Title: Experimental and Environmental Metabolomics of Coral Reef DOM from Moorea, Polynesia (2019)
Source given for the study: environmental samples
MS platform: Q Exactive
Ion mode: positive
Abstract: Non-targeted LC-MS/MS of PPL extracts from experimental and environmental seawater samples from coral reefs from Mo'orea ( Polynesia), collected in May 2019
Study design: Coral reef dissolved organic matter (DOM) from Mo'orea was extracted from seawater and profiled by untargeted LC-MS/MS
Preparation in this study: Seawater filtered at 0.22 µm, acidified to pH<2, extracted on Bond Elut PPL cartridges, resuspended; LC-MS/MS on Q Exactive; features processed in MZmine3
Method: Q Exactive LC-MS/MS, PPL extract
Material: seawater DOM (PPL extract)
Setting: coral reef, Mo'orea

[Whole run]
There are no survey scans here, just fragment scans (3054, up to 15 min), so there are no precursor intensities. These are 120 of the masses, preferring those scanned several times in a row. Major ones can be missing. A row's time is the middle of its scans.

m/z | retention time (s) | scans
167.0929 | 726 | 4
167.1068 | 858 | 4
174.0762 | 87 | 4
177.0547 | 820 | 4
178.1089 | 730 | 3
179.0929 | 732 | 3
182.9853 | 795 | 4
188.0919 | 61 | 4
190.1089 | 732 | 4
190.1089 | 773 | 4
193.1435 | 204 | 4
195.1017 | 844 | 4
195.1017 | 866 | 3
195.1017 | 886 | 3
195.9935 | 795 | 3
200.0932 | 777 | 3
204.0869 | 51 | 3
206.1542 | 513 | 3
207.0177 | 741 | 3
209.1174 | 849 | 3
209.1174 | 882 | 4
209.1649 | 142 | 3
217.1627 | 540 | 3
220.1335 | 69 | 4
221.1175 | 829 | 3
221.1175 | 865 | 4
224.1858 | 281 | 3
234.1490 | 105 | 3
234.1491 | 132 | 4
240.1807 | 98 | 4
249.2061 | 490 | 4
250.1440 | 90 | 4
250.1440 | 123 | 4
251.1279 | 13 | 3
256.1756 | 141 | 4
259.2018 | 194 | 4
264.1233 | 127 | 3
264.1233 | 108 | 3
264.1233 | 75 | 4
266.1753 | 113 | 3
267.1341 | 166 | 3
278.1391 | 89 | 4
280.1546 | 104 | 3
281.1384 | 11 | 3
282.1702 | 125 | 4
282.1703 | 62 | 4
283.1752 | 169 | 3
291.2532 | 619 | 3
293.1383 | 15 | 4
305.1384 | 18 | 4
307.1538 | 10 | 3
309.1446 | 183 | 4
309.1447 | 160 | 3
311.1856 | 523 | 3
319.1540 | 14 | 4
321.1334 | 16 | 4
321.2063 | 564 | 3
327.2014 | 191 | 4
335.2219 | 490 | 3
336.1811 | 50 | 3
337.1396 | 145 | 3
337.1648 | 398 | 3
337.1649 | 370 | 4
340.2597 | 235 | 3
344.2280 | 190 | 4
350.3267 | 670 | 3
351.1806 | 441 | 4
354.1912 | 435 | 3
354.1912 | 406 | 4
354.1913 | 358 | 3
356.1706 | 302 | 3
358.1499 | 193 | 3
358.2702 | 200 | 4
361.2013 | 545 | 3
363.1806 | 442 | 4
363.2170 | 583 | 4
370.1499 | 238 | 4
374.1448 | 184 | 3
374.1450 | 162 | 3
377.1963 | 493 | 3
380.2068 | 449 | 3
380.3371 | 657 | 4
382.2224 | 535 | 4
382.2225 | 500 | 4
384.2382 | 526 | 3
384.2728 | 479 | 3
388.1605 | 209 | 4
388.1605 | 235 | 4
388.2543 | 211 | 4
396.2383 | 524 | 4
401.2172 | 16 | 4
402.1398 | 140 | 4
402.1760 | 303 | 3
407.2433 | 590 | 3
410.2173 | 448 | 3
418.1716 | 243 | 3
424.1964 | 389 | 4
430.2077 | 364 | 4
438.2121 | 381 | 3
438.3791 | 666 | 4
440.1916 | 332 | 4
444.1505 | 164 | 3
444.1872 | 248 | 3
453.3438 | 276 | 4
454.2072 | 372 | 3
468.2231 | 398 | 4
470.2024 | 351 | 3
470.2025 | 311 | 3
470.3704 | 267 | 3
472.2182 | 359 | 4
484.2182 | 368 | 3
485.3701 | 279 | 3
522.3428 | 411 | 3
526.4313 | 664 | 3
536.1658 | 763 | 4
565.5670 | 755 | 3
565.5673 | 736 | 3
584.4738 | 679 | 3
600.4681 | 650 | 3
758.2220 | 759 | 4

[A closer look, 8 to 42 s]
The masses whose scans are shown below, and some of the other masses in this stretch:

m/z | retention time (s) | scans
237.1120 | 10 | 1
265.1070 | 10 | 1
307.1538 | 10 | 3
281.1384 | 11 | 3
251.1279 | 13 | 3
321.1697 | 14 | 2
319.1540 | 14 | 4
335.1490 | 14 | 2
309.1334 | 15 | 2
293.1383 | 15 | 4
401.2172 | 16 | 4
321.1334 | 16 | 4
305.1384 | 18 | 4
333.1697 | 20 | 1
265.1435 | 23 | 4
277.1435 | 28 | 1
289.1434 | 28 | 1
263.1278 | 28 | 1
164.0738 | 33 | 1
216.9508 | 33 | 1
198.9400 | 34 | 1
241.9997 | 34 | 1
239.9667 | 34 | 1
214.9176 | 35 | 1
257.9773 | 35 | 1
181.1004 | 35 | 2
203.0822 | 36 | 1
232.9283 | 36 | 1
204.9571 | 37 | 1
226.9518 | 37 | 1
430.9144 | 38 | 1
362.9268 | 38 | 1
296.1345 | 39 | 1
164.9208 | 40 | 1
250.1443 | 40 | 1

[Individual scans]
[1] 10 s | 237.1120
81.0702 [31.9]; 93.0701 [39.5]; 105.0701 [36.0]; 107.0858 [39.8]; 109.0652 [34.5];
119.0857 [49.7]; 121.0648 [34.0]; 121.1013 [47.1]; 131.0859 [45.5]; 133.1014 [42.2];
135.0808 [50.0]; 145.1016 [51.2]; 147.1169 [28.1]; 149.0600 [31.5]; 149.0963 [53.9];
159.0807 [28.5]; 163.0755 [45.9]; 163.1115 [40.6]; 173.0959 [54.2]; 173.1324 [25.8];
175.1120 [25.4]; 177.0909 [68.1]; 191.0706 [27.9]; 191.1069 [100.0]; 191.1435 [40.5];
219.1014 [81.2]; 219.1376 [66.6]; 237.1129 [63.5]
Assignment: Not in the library, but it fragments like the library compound (CC(C(=O)O)=C1CCC2(C)CCC(=O)C(C)C2C1=O) offset by -28.0313 = -C2H4. So [M+H]+ of C13H16O4. The scaffold is a hypothesis.
Annotated peaks:
  m/z 237.1129 C13H17O4+ (precursor)
  m/z 219.1014 C13H15O3+ (loss of H2O)
  m/z 191.1069 C12H15O2+ (loss of CH2O2)
  m/z 177.0909 C11H13O2+ (loss of C2H4O2)
  m/z 175.1120 C12H15O+ (loss of CH2O3)
  m/z 173.0959 C12H13O+ (loss of CH2O2 + H2O)
  m/z 163.1115 C11H15O+ (loss of C2H2O3)
  m/z 163.0755 C10H11O2+ (loss of C3H6O2)
  m/z 159.0807 C11H11O+ (loss of C2H6O3)
  m/z 149.0963 C10H13O+ (loss of C3H4O3)
  m/z 149.0600 C9H9O2+ (loss of C4H8O2)
  m/z 147.1169 C11H15+ (loss of C2H2O4)
  m/z 145.1016 C11H13+ (loss of C2H4O4)
  m/z 135.0808 C9H11O+ (loss of C4H6O3)
  m/z 133.1014 C10H13+ (loss of C3H4O4)
  m/z 131.0859 C10H11+ (loss of C3H6O4)
  m/z 121.1013 C9H13+ (loss of C4H4O4)
  m/z 121.0648 C8H9O+ (loss of C5H8O3)
  m/z 119.0857 C9H11+ (loss of C4H6O4)
  m/z 109.0652 C7H9O+ (loss of C6H8O3)
  m/z 107.0858 C8H11+ (loss of C5H6O4)
  m/z 105.0701 C8H9+ (loss of C5H8O4)
  m/z 93.0701 C7H9+ (loss of C6H8O4)
  m/z 81.0702 C6H9+ (loss of C7H8O4)

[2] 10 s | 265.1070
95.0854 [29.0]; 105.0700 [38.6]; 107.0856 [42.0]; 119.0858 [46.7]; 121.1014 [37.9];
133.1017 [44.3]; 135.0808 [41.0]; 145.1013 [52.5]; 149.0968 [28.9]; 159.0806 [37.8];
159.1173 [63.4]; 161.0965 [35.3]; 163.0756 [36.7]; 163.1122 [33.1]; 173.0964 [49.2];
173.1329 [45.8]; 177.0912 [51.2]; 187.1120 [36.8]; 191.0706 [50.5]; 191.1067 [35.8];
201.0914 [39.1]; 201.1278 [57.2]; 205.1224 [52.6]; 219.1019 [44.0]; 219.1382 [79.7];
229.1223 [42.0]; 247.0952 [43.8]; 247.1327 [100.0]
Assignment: Ion formula probably C14H17O5+.
Annotated peaks:
  m/z 219.1019 C13H15O3+ (loss of CH2O2)
  m/z 201.0914 C13H13O2+ (loss of CH2O2 + H2O)
  m/z 191.1067 C12H15O2+ (loss of C2H2O3)
  m/z 191.0706 C11H11O3+ (loss of C3H6O2)
  m/z 187.1120 C13H15O+ (loss of CH2O4)
  m/z 177.0912 C11H13O2+ (loss of C3H4O3)
  m/z 173.0964 C12H13O+ (loss of C2H4O4)
  m/z 163.1122 C11H15O+ (loss of C3H2O4)
  m/z 163.0756 C10H11O2+ (loss of C4H6O3)
  m/z 161.0965 C11H13O+ (loss of C3H4O4)
  m/z 159.1173 C12H15+ (loss of C2H2O5)
  m/z 159.0806 C11H11O+ (loss of C3H6O4)
  m/z 149.0968 C10H13O+ (loss of C4H4O4)
  m/z 145.1013 C11H13+ (loss of C3H4O5)
  m/z 135.0808 C9H11O+ (loss of C5H6O4)
  m/z 133.1017 C10H13+ (loss of C4H4O5)
  m/z 121.1014 C9H13+ (loss of C5H4O5)
  m/z 119.0858 C9H11+ (loss of C5H6O5)
  m/z 107.0856 C8H11+ (loss of C6H6O5)
  m/z 105.0700 C8H9+ (loss of C6H8O5)
  m/z 95.0854 C7H11+ (loss of C7H6O5)

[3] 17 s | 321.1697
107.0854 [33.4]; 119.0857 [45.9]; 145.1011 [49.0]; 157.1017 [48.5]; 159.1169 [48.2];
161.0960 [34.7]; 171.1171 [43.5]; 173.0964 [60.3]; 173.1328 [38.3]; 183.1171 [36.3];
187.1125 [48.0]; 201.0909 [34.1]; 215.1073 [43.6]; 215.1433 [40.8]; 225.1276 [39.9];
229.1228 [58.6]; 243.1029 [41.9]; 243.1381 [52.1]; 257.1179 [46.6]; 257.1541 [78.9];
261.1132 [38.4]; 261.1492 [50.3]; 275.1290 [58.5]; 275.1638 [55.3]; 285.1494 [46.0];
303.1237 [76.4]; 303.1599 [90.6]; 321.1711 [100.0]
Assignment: C18H25O5+; most likely C18H24O5 as [M+H]+. No structure assigned.
Annotated peaks:
  m/z 321.1711 C18H25O5+ (precursor)
  m/z 303.1599 C18H23O4+ (loss of H2O)
  m/z 285.1494 C18H21O3+ (loss of 2 H2O)
  m/z 275.1638 C17H23O3+ (loss of CH2O2)
  m/z 275.1290 C16H19O4+ (loss of C2H6O)
  m/z 261.1492 C16H21O3+ (loss of C2H4O2)
  m/z 261.1132 C15H17O4+ (loss of C3H8O)
  m/z 257.1541 C17H21O2+ (loss of CH2O2 + H2O)
  m/z 257.1179 C16H17O3+
  m/z 243.1381 C16H19O2+ (loss of C2H6O3)
  m/z 229.1228 C15H17O2+ (loss of C3H8O3)
  m/z 225.1276 C16H17O+
  m/z 215.1433 C15H19O+ (loss of C3H6O4)
  m/z 215.1073 C14H15O2+ (loss of C4H10O3)
  m/z 201.0909 C13H13O2+ (loss of C5H12O3)
  m/z 187.1125 C13H15O+ (loss of C5H10O4)
  m/z 183.1171 C14H15+ (loss of C4H10O5)
  m/z 173.1328 C13H17+ (loss of C5H8O5)
  m/z 173.0964 C12H13O+ (loss of C6H12O4)
  m/z 171.1171 C13H15+ (loss of C5H10O5)
  m/z 161.0960 C11H13O+ (loss of C7H12O4)
  m/z 159.1169 C12H15+ (loss of C6H10O5)
  m/z 157.1017 C12H13+ (loss of C6H12O5)
  m/z 145.1011 C11H13+ (loss of C7H12O5)
  m/z 119.0857 C9H11+
  m/z 107.0854 C8H11+

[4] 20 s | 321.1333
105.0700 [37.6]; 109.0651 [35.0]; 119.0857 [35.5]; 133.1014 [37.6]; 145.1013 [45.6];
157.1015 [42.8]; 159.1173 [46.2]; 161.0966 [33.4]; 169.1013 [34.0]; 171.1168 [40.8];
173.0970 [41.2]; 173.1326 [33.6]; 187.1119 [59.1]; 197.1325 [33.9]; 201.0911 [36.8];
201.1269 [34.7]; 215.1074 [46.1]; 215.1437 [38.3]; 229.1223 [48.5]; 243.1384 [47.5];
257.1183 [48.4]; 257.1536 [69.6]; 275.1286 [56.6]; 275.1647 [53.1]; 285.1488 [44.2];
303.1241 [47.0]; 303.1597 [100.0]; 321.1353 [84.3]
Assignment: C17H21O6+; most likely C17H20O6 as [M+H]+. No structure assigned.
Annotated peaks:
  m/z 321.1353 C17H21O6+ (precursor)
  m/z 303.1241 C17H19O5+ (loss of H2O)
  m/z 275.1286 C16H19O4+ (loss of CH2O2)
  m/z 257.1183 C16H17O3+ (loss of CH2O2 + H2O)
  m/z 243.1384 C16H19O2+ (loss of CH2O4)
  m/z 229.1223 C15H17O2+ (loss of C2H4O4)
  m/z 215.1437 C15H19O+ (loss of C2H2O5)
  m/z 215.1074 C14H15O2+ (loss of C3H6O4)
  m/z 201.1269 C14H17O+ (loss of C3H4O5)
  m/z 201.0911 C13H13O2+ (loss of C4H8O4)
  m/z 197.1325 C15H17+ (loss of C2H4O6)
  m/z 187.1119 C13H15O+ (loss of C4H6O5)
  m/z 173.1326 C13H17+ (loss of C4H4O6)
  m/z 173.0970 C12H13O+ (loss of C5H8O5)
  m/z 171.1168 C13H15+ (loss of C4H6O6)
  m/z 169.1013 C13H13+ (loss of C4H8O6)
  m/z 161.0966 C11H13O+ (loss of C6H8O5)
  m/z 159.1173 C12H15+ (loss of C5H6O6)
  m/z 157.1015 C12H13+ (loss of C5H8O6)
  m/z 145.1013 C11H13+ (loss of C6H8O6)
  m/z 133.1014 C10H13+ (loss of C7H8O6)
  m/z 119.0857 C9H11+
  m/z 109.0651 C7H9O+
  m/z 105.0700 C8H9+

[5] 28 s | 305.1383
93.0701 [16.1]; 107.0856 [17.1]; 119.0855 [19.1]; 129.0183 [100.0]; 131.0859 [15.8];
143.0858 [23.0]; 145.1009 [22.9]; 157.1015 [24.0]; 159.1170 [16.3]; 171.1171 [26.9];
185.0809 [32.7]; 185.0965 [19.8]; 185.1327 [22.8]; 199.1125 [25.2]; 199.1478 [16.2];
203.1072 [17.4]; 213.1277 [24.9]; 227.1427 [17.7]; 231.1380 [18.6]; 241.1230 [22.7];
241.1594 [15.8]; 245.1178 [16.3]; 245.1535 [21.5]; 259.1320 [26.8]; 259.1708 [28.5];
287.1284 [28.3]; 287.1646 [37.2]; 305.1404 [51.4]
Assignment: Composition C17H21O5+; not identified further.
Annotated peaks:
  m/z 305.1404 C17H21O5+ (precursor)
  m/z 287.1284 C17H19O4+ (loss of H2O)
  m/z 245.1178 C15H17O3+ (loss of C2H4O2)
  m/z 241.1230 C16H17O2+ (loss of CH2O2 + H2O)
  m/z 231.1380 C15H19O2+ (loss of C2H2O3)
  m/z 227.1427 C16H19O+ (loss of CH2O4)
  m/z 213.1277 C15H17O+ (loss of C2H4O4)
  m/z 203.1072 C13H15O2+ (loss of C4H6O3)
  m/z 199.1478 C15H19+ (loss of C2H2O5)
  m/z 199.1125 C14H15O+ (loss of C3H6O4)
  m/z 185.1327 C14H17+ (loss of C3H4O5)
  m/z 185.0965 C13H13O+ (loss of C4H8O4)
  m/z 185.0809 C9H13O4+ (loss of C8H8O)
  m/z 171.1171 C13H15+ (loss of C4H6O5)
  m/z 159.1170 C12H15+ (loss of C5H6O5)
  m/z 157.1015 C12H13+ (loss of C5H8O5)
  m/z 145.1009 C11H13+ (loss of C6H8O5)
  m/z 143.0858 C11H11+ (loss of C6H10O5)
  m/z 131.0859 C10H11+ (loss of C7H10O5)
  m/z 129.0183 C5H5O4+ (loss of C12H16O)
  m/z 119.0855 C9H11+ (loss of C8H10O5)
  m/z 107.0856 C8H11+ (loss of C9H10O5)
  m/z 93.0701 C7H9+

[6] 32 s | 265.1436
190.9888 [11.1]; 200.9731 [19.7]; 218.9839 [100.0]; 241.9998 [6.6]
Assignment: Composition C15H21O4+; not identified further. A better scan would help confirm this. Some main peaks are unassigned, so the spectrum may be mixed.

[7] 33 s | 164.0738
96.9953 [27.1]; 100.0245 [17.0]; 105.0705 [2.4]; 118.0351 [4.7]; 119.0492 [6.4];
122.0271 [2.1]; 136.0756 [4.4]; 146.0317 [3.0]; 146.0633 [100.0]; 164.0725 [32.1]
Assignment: Ion formula probably C6H14NO2S+. Another ion of the same compound would help confirm this.
Annotated peaks:
  m/z 164.0725 C6H14NO2S+ (precursor)
  m/z 146.0633 C6H12NOS+ (loss of H2O)

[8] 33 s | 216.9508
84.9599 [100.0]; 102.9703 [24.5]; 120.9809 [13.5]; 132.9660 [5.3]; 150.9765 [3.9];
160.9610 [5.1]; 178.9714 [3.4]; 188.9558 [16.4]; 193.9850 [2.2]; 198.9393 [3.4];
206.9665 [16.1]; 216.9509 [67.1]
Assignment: Reads as inorganic or metal-containing ion.

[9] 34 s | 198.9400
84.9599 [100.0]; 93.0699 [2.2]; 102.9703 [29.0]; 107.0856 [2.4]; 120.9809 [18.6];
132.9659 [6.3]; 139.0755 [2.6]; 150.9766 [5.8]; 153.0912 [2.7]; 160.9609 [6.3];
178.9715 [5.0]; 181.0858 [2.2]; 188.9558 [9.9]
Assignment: Likely calcium adduct ion: CaCH3O9+.

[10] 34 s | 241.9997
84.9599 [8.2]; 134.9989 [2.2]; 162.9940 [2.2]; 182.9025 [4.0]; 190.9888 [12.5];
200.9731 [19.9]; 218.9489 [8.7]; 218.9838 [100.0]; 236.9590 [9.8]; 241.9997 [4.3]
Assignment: Reads as inorganic or metal-containing ion.

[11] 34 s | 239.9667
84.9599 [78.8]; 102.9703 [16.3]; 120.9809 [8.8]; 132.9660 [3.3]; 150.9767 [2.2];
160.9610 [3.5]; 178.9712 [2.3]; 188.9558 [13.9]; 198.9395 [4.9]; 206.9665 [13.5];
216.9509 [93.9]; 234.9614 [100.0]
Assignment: Reads as inorganic or metal-containing ion.

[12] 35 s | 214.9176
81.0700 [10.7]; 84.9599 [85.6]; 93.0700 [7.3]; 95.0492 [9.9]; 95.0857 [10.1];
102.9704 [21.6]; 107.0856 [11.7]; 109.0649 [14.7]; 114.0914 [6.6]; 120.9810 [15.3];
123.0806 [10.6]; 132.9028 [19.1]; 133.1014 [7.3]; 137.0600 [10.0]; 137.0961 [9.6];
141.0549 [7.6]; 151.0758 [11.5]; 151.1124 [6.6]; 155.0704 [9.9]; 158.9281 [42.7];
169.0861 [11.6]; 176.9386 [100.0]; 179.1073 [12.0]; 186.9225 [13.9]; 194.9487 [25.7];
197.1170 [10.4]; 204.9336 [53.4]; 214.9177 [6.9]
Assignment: Precursor loses CO to 186.9225.

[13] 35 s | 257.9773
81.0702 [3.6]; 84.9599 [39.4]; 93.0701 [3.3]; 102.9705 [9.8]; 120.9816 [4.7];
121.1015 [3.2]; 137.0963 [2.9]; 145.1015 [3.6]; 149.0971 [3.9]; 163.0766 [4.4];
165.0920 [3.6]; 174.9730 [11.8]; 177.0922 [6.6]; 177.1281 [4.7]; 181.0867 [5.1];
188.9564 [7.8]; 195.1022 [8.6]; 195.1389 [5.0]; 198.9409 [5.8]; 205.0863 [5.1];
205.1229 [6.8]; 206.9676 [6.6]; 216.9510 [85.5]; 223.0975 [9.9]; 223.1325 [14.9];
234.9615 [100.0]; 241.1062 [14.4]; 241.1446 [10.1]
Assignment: Reads as inorganic or metal-containing ion.

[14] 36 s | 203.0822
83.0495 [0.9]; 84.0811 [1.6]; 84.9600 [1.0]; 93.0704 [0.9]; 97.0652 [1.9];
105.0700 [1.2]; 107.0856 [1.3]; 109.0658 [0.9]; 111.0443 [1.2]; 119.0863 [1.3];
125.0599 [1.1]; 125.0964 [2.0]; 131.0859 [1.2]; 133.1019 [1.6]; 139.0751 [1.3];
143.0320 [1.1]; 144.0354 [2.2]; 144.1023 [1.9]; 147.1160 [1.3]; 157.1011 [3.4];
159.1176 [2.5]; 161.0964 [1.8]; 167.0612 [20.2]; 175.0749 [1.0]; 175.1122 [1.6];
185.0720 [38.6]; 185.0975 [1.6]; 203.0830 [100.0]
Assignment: C6H16N2NaO2S+; most likely C6H16N2O2S as [M+Na]+. No structure assigned. Another ion of the same compound would help confirm this.
Annotated peaks:
  m/z 203.0830 C6H16N2NaO2S+ (precursor)
  m/z 185.0720 C6H14N2NaOS+ (loss of H2O)
  m/z 97.0652 C6H9O+
  m/z 84.0811 C5H10N+

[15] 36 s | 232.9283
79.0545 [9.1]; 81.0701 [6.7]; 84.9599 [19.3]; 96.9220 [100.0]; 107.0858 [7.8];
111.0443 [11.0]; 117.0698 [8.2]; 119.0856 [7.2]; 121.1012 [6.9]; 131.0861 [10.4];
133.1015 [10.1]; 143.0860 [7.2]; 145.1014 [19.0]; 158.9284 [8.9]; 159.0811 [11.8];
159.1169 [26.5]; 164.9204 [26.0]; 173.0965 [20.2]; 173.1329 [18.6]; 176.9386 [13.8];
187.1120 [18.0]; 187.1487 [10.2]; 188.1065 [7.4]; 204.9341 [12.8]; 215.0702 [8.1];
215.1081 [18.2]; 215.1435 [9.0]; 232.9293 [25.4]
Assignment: Reads as inorganic or metal-containing ion. A better scan would help confirm this.

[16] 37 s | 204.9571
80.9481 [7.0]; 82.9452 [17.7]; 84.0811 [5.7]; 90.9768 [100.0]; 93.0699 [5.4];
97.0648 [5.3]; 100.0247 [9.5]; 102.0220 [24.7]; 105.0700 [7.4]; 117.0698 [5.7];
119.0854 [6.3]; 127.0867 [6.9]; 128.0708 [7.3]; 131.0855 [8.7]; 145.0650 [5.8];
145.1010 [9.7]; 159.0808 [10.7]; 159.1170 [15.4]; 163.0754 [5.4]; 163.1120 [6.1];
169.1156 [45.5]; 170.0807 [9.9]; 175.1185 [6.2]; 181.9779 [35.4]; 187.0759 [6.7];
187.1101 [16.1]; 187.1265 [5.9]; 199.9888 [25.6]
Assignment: Reads as inorganic or metal-containing ion. A better scan would help confirm this.

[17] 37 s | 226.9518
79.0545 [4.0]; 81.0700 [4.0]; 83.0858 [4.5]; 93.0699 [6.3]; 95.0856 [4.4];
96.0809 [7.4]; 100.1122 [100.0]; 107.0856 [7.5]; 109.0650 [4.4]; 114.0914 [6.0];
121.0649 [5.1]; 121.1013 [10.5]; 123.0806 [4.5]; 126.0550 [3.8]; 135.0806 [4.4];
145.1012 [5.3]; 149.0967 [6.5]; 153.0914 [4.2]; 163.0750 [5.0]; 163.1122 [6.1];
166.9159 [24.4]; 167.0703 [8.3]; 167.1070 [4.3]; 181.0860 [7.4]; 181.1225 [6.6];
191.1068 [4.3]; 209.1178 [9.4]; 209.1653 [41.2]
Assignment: Reads as salt cluster ion. A better scan would help confirm this.

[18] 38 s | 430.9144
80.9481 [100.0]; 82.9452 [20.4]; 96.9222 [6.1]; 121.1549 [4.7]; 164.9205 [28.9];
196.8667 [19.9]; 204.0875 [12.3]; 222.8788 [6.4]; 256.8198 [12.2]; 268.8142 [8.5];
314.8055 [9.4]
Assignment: Reads as salt cluster ion.

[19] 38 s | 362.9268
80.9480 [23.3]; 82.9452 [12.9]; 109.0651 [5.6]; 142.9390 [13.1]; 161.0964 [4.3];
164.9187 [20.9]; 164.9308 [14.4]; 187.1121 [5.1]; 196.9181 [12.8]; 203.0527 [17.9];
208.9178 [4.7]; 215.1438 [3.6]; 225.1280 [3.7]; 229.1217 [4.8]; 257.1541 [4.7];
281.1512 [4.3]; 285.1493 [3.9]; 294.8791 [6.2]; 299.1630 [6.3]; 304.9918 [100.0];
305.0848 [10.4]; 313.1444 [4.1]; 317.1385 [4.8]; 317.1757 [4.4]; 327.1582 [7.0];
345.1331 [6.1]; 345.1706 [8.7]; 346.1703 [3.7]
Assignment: Reads as salt cluster ion.

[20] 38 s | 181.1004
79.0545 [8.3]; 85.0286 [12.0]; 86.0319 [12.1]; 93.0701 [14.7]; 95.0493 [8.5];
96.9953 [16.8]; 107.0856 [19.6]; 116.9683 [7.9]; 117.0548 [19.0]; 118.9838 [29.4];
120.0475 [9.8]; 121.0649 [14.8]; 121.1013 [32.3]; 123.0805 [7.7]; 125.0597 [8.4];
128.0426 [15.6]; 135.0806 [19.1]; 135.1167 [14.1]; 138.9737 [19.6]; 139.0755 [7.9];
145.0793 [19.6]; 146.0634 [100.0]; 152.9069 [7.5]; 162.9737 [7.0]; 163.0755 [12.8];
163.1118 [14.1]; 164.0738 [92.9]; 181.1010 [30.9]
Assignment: Appears at about the same time as scan 14, and the two masses fit one molecule, C6H16N2O2S, as [M+Na]+ there and [M+H]+ here. So this ion is probably C6H17N2O2S+.

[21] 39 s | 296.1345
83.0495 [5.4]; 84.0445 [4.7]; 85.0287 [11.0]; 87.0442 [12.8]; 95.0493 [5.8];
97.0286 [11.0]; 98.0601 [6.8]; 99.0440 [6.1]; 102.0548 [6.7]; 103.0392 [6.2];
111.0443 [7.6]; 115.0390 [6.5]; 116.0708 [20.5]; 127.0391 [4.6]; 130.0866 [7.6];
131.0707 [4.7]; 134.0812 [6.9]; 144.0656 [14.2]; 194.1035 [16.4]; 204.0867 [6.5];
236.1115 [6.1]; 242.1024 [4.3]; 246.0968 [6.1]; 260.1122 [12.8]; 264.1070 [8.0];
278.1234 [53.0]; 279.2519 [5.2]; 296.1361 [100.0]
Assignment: C11H22NO8+; most likely C11H21NO8 as [M+H]+. No structure assigned.
Annotated peaks:
  m/z 296.1361 C11H22NO8+ (precursor)
  m/z 278.1234 C11H20NO7+ (loss of H2O)
  m/z 260.1122 C11H18NO6+ (loss of 2 H2O)
  m/z 246.0968 C10H16NO6+
  m/z 242.1024 C11H16NO5+ (loss of 3 H2O)
  m/z 204.0867 C8H14NO5+ (loss of C3H8O3)
  m/z 194.1035 C7H16NO5+ (loss of C4H6O3)
  m/z 144.0656 C6H10NO3+ (loss of C5H12O5)
  m/z 134.0812 C5H12NO3+ (loss of C6H10O5)
  m/z 131.0707 C6H11O3+ (loss of C5H11NO5)
  m/z 130.0866 C6H12NO2+ (loss of C5H10O6)
  m/z 127.0391 C6H7O3+
  m/z 116.0708 C5H10NO2+ (loss of C6H12O6)
  m/z 115.0390 C5H7O3+ (loss of C6H15NO5)
  m/z 111.0443 C6H7O2+
  m/z 103.0392 C4H7O3+ (loss of C7H15NO5)
  m/z 102.0548 C4H8NO2+ (loss of C7H14O6)
  m/z 99.0440 C5H7O2+ (loss of C6H15NO6)
  m/z 98.0601 C5H8NO+ (loss of C6H14O7)
  m/z 97.0286 C5H5O2+
  m/z 95.0493 C6H7O+
  m/z 87.0442 C4H7O2+
  m/z 85.0287 C4H5O2+
  m/z 84.0445 C4H6NO+
  m/z 83.0495 C5H7O+

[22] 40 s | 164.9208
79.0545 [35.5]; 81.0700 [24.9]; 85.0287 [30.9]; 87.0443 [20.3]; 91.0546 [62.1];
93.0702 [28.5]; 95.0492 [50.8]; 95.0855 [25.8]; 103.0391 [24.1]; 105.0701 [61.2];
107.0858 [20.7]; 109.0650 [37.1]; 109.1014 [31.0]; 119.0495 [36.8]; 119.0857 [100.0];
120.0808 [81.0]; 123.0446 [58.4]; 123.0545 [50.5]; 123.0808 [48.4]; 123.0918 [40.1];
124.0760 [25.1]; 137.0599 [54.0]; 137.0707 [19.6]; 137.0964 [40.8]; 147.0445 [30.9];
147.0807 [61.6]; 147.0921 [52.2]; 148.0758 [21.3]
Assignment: Unknown.

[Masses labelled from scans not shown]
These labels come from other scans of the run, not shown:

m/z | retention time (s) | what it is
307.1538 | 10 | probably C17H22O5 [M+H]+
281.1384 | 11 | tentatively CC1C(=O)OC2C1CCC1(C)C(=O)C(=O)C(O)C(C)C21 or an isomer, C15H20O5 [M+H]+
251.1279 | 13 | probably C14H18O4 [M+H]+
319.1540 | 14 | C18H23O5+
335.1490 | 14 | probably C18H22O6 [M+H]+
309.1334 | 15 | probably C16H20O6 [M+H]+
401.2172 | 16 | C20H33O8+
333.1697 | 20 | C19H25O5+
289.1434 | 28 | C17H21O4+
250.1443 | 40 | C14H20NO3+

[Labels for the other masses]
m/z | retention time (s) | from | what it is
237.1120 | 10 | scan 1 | probably C13H16O4 [M+H]+
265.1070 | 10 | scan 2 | tentatively C14H17O5+
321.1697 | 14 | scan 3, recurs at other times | probably C18H24O5 [M+H]+ (perhaps background, or a peak's tail)
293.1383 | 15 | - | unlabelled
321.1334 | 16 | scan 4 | probably C17H20O6 [M+H]+
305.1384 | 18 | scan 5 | C17H21O5+
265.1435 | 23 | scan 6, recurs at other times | probably C15H21O4+ (the spectrum may be mixed) (perhaps background, or a peak's tail)
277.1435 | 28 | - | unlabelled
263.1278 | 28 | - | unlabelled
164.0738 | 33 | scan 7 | tentatively C6H14NO2S+
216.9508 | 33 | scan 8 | probably an inorganic or metal-containing ion
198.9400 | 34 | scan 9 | probably a calcium adduct ion
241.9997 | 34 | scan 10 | probably an inorganic or metal-containing ion
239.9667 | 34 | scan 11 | probably an inorganic or metal-containing ion
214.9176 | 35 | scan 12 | unlabelled
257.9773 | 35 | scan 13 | probably an inorganic or metal-containing ion
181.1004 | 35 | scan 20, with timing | probably [M+H]+ of the molecule that gives 203.0822 (C6H16N2O2S)
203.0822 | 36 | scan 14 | probably C6H16N2O2S [M+Na]+
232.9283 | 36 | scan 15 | probably an inorganic or metal-containing ion
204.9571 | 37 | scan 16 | probably an inorganic or metal-containing ion
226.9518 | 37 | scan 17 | probably a salt cluster ion
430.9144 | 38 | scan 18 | probably a salt cluster ion
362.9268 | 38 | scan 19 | probably a salt cluster ion
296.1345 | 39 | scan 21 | probably C11H21NO8 [M+H]+
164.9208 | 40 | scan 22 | unlabelled

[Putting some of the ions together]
- At 36 s, 2 masses probably come from one molecule, C6H16N2O2S: 203.0822 [M+Na]+ and 181.1004 [M+H]+.